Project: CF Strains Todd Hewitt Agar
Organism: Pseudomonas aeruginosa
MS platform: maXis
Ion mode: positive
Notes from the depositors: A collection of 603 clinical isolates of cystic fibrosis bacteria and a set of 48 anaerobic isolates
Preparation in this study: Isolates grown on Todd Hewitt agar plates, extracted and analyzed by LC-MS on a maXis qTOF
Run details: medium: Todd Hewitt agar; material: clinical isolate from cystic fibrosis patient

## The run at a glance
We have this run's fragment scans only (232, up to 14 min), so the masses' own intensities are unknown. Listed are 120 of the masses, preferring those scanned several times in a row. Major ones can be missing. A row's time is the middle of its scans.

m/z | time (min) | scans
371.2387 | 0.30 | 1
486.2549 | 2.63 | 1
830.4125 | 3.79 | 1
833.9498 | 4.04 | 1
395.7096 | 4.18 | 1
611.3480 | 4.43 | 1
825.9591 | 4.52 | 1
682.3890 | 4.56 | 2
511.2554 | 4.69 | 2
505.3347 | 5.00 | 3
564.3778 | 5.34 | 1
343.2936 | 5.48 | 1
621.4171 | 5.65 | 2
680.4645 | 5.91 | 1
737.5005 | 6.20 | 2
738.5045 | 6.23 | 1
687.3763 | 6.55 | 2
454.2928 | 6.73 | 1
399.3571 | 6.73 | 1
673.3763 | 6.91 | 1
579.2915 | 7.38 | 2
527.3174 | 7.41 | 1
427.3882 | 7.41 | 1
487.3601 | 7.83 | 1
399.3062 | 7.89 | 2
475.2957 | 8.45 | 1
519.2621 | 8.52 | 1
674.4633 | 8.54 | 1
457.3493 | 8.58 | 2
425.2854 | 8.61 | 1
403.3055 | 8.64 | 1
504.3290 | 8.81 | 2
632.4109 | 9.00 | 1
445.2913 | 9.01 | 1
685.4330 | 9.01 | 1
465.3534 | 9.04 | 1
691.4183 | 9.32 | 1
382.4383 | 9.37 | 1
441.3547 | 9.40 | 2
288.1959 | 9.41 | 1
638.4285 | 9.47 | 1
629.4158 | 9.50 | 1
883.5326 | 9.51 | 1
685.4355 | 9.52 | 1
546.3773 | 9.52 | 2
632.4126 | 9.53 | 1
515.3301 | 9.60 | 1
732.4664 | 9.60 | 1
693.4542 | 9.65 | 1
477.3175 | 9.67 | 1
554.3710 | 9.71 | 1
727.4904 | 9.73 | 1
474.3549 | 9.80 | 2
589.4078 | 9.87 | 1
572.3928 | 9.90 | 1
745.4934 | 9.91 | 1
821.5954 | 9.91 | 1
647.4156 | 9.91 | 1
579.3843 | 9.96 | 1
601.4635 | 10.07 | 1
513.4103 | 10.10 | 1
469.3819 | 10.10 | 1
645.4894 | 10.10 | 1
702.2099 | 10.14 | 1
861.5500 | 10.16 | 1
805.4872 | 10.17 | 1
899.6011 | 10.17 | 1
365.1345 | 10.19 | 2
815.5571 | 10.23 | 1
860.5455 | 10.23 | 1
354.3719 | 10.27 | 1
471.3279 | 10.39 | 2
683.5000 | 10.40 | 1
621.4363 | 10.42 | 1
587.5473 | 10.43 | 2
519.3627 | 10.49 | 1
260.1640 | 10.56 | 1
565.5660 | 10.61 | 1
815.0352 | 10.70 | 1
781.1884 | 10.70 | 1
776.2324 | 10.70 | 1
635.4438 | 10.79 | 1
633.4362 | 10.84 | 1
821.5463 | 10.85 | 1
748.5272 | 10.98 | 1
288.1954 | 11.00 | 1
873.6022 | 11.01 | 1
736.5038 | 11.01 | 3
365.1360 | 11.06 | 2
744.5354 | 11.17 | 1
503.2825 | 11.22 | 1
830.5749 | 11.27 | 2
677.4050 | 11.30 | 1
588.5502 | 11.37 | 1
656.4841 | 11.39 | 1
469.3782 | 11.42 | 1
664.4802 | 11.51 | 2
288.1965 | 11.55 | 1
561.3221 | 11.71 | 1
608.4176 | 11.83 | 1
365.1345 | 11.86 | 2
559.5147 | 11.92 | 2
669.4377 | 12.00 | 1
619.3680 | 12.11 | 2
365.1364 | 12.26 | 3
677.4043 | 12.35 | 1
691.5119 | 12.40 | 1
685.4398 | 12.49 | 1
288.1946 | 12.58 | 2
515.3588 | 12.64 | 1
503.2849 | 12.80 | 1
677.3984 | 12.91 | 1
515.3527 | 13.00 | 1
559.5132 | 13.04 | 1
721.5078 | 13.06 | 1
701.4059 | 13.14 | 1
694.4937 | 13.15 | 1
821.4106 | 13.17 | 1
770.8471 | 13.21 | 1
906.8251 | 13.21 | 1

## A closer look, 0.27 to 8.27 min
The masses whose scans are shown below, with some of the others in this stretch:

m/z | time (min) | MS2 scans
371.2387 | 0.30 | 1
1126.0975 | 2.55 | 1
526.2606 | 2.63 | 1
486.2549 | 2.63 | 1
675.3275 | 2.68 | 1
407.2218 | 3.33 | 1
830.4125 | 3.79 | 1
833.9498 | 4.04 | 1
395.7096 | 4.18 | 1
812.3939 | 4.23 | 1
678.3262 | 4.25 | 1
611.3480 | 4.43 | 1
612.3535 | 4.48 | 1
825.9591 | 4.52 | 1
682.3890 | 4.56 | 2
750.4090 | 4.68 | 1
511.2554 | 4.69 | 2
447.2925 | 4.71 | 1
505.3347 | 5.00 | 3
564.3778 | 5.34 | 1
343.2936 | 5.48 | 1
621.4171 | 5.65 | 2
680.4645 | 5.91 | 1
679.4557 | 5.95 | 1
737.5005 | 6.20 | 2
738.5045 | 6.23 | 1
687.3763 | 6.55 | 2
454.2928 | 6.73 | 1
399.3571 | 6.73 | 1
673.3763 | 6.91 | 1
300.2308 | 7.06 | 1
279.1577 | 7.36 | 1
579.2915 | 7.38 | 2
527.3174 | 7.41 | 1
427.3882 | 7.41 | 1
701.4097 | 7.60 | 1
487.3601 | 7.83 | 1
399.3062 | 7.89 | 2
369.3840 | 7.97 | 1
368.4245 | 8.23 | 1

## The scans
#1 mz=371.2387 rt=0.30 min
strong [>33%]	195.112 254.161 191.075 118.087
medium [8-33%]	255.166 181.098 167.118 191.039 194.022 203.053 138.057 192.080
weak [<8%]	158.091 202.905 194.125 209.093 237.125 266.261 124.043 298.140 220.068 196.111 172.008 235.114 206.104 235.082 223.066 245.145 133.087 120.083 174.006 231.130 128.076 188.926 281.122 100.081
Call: Fragments with one fitting formula: 167.118 C9H15N2O+, 118.087 C5H12NO2+.

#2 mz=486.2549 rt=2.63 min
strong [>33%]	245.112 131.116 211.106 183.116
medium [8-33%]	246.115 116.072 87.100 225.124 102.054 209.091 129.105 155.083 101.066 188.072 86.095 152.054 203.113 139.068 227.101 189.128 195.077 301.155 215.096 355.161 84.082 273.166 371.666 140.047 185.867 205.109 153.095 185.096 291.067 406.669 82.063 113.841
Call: Fragments with one fitting formula: 102.054 C4H8NO2+, 86.095 C5H12N+. Commonly read as 86.095 (leucine or isoleucine immonium), though other structures fit.

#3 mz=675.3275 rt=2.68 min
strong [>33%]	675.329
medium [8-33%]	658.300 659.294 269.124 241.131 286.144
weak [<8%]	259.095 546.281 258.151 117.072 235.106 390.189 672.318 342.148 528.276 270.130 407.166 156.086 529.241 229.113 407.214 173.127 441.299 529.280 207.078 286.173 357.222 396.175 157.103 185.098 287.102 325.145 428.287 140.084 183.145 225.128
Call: Precursor loses NH3 to 658.300, C5H7NO3 to 546.281. Tentative formulas, best first: C30H51N4O11S+, score 0.17.

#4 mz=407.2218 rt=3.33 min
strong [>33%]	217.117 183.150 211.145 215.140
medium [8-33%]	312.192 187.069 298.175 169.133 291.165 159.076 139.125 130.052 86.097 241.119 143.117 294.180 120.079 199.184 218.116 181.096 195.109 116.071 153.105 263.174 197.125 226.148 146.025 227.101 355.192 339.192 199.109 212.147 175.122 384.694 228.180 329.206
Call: Fragments with one fitting formula: 116.071 C5H10NO2+, 86.097 C5H12N+. Commonly read as 86.097 (leucine or isoleucine immonium), though other structures fit.

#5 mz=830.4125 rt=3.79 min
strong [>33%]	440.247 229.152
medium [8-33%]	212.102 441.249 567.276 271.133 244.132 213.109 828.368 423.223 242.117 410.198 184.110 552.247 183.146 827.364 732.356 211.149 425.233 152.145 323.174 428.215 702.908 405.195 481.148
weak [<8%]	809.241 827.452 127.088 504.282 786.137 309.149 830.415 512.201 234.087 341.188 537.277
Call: Ion C36H60N7O15+, likely [M+H]+ of C36H59N7O15; structure open. This scan alone may not settle the call.
Peak formulas, by exact mass:
- 830.415 precursor
- 323.174 C20H23N2O2+
- 271.133 C17H19O3+
- 244.132 C15H18NO2+
- 242.117 C15H16NO2+
- 234.087 C11H12N3O3+
- 212.102 C9H14N3O3+

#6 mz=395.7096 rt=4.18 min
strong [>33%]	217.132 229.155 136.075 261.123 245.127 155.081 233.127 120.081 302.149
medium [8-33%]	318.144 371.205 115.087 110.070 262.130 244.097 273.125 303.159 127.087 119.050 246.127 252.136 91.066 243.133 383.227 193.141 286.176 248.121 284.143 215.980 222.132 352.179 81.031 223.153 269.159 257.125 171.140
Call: Fragments with one fitting formula: 120.081 C8H10N+, 115.087 C5H11N2O+. Commonly read as 120.081 (phenylalanine immonium), though other structures fit.

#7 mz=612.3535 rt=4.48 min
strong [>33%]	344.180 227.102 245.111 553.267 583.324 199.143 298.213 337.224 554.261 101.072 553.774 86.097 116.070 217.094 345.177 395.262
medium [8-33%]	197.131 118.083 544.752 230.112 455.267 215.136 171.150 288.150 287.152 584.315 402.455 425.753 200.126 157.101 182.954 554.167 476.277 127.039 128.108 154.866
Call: Fragments with one fitting formula: 171.150 C9H19N2O+, 157.101 C12H13+, 128.108 C7H14NO+, 116.070 C5H10NO2+, 101.072 C4H9N2O+, 86.097 C5H12N+. Commonly read as 86.097 (leucine or isoleucine immonium), though other structures fit.

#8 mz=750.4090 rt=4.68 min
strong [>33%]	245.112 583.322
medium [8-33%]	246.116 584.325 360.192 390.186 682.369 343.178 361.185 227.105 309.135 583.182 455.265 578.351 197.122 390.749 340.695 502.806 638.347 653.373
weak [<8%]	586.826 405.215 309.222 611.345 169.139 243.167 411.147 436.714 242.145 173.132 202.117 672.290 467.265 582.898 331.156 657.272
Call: Fragments with one fitting formula: 173.132 C13H17+.

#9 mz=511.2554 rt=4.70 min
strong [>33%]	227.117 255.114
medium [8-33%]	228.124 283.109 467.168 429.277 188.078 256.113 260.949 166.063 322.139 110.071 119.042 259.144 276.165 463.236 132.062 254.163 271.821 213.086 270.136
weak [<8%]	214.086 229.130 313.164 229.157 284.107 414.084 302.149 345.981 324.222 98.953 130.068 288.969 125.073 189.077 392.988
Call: Ion C27H35N4O6+, likely [M+H]+ of C27H34N4O6; structure open. This scan alone may not settle the call.
Peak formulas, by exact mass:
- 463.236 C26H31N4O4+ loss of CH4O2
- 322.139 C15H20N3O5+ loss of C12H15NO
- 302.149 C16H20N3O3+
- 259.144 C15H19N2O2+
- 256.113 C19H14N+
- 255.114 C15H15N2O2+
- 254.163 C16H20N3+
- 229.157 C16H21O+
- 228.124 C11H18NO4+
- 227.117 C14H15N2O+
- 214.086 C13H12NO2+
- 213.086 C9H13N2O4+
- 166.063 C12H8N+
- 110.071 C5H8N3+

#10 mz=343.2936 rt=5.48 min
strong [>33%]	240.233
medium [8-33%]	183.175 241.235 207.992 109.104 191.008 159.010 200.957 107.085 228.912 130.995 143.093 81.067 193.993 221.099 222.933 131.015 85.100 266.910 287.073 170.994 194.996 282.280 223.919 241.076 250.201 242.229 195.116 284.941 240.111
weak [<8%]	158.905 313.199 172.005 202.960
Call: Best ion formula, uncertain: C19H39N2O3+. Some main peaks are unassigned, so the spectrum may be mixed.

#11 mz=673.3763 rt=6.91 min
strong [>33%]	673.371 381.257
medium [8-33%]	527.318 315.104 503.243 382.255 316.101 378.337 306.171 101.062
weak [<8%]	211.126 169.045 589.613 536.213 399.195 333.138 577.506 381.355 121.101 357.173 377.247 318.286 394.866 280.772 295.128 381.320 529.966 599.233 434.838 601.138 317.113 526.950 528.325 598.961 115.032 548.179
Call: Ion C32H58NaO13+, likely [M+Na]+ of C32H58O13; structure open.
Ranked candidates for C32H58O13 [M+Na]+:
- Rha-Rha-C10-C10, CCCCCCCC(CC(=O)O)OC(=O)CC(CCCCCCC)OC1OC(C)C(O)C(O)C1OC1OC(C)C(O)C(O)C1O (38%)
- CCCCCCCC(CC(=O)O)OC(=O)CC(CCCCCCC)OC1OC(C)C(O)C(OC2OC(C)C(O)C(O)C2O)C1O (9%)
- CCCCCC(C)C(CC(=O)O)OC(=O)CC(OC1OC(C)C(O)C(O)C1OC1OC(C)C(O)C(O)C1O)C(C)CCCCC (6%)
- CC1OC(OC2C(OCCCCCCCCCC(=O)OCCCCCCCCCC(=O)O)OC(C)C(O)C2O)C(O)C(O)C1O (5%)
- other (42%)
Peak formulas, by exact mass:
- 673.371 precursor
- 527.318 C26H48NaO9+ loss of C6H10O4
- 399.195 C18H32NaO8+
- 381.257 C20H38NaO5+
- 357.173 C14H29O10+
- 333.138 C11H25O11+
- 121.101 C9H13+

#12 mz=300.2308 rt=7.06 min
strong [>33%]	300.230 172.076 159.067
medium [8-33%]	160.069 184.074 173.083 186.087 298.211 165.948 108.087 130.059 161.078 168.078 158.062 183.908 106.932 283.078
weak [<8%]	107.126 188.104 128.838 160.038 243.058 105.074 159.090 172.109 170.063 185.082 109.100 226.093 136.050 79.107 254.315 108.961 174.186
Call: Ion C20H30NO+, likely [M+H]+ of C20H29NO; structure open. Class: Quinolines and derivatives. This scan alone may not settle the call.
Ranked candidates for C20H29NO [M+H]+:
- 2-Undecyl-4(1H)-quinolinone, CCCCCCCCCCCc1cc(=O)c2ccccc2[nH]1 (29%)
- 1-methyl-2-n-decylquinolin-4(1h)-one, CCCCCCCCCCc1cc(=O)c2ccccc2n1C (4%)
- other (67%)
Peak formulas, by exact mass:
- 300.230 precursor
- 174.186 C10H24NO+ loss of C10H6
- 172.076 C11H10NO+ loss of C9H20
- 109.100 C8H13+ loss of C12H17NO

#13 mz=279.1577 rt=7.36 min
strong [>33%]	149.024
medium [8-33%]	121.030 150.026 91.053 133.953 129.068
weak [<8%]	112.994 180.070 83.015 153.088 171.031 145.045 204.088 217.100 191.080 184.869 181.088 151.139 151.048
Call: Ion C16H23O4+, likely [M+H]+ of C16H22O4; structure open.
Peak formulas, by exact mass:
- 149.024 C8H5O3+ loss of C8H18O
- 129.068 C10H9+ loss of C6H14O4
- 91.053 C7H7+ loss of C9H16O4

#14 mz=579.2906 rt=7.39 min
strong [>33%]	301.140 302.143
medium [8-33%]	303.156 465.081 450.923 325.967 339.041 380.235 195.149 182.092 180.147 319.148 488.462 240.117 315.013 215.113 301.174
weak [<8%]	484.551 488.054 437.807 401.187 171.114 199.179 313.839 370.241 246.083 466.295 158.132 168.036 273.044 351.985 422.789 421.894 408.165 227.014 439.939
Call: Appears at about the same time as scan 13, and the two masses fit one molecule, C16H22O4, as [M+H]+ there and [2M+Na]+ here. So this ion is probably C32H44NaO8+.
Peak formulas, by exact mass:
- 319.148 C16H24NaO5+
- 301.174 C17H26NaO3+
- 227.014 C7H8NaO7+

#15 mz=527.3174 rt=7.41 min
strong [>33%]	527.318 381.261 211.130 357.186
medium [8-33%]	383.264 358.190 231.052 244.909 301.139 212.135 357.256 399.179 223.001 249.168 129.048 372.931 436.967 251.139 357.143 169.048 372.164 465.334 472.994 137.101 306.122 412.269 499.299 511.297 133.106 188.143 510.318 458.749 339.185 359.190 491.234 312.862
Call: The ion is C26H48NaO9+. This scan alone may not settle the call.

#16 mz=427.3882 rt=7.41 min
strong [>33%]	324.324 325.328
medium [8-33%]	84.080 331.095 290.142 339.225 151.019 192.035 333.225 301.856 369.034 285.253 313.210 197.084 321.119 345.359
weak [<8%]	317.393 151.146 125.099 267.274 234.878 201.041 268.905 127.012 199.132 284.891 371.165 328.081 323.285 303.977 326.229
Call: Ion C25H51N2O3+, likely [M+H]+ of C25H50N2O3; structure open. This scan alone may not settle the call.
Ranked candidates for C25H50N2O3 [M+H]+:
- carboxymethyl-dimethyl-[3-(octadecanoylamino)propyl]azanium, CCCCCCCCCCCCCCCCCC(=O)NCCC[N+](C)(C)CC(=O)[O-] (32%)
- CC(C)CCCCCCCCCCCCCCC(=O)NCCC[N+](C)(C)CC(=O)[O-] (6%)
- other (62%)
Peak formulas, by exact mass:
- 324.324 C21H42NO+ loss of C4H9NO2
- 285.253 C16H33N2O2+ loss of C9H18O
- 199.132 C11H19O3+
- 84.080 C5H10N+

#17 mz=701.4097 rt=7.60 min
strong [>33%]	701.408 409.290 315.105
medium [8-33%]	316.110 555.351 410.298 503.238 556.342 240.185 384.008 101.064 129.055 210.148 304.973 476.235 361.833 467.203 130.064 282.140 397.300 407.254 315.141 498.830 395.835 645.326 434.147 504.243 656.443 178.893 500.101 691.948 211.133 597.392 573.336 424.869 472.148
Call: Best ion formula, uncertain: C34H62NaO13+. This scan alone may not settle the call.

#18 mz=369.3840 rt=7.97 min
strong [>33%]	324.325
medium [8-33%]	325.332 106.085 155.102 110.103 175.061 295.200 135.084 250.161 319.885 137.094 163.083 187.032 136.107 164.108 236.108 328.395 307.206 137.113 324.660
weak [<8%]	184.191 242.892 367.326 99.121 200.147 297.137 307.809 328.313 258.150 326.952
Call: Ion C23H49N2O+, likely [M+H]+ of C23H48N2O; structure open.

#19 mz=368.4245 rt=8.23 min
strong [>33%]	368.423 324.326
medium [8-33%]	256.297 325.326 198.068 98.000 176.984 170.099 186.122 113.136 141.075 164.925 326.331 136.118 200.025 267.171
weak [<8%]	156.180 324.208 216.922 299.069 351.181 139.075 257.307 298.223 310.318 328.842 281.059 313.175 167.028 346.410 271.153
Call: Best ion formula, uncertain: C25H54N+. Some main peaks are unassigned, so the spectrum may be mixed.

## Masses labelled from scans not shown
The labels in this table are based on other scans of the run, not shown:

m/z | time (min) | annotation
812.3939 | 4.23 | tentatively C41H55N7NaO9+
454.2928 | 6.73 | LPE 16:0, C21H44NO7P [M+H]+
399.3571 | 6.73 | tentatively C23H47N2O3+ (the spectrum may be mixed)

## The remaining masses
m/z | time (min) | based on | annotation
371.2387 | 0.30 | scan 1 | unknown
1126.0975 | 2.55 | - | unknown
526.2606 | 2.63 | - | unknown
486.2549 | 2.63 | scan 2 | unknown
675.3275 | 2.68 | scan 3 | unknown
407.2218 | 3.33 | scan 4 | unknown
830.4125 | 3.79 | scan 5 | probably C36H59N7O15 [M+H]+
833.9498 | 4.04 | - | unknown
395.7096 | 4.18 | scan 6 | unknown
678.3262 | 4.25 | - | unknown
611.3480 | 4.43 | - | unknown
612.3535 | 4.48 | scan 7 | unknown
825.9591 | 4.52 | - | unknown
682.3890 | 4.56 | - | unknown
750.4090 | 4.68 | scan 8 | unknown
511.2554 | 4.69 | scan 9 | probably C27H34N4O6 [M+H]+
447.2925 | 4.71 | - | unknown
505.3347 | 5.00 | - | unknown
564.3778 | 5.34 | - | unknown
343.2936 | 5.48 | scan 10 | tentatively C19H39N2O3+ (the spectrum may be mixed)
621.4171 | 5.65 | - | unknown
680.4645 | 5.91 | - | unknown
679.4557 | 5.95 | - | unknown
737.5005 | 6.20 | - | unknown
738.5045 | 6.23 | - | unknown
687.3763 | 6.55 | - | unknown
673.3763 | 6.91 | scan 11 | probably C32H58O13 [M+Na]+
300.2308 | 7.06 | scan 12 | probably C20H29NO [M+H]+
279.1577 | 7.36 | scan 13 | probably C16H22O4 [M+H]+
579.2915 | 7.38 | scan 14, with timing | probably [2M+Na]+ of the molecule that gives 279.1577 (C16H22O4)
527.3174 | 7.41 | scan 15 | probably C26H48NaO9+
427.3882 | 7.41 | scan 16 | probably C25H50N2O3 [M+H]+
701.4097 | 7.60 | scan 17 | tentatively C34H62NaO13+
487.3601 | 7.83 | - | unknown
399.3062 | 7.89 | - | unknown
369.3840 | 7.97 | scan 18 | probably C23H48N2O [M+H]+
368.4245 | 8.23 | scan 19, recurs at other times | tentatively C25H54N+ (the spectrum may be mixed) (perhaps background, or a peak's tail)

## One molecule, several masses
- At 7.36 min, 2 masses probably come from one molecule, C16H22O4: 279.1577 [M+H]+ and 579.2915 [2M+Na]+.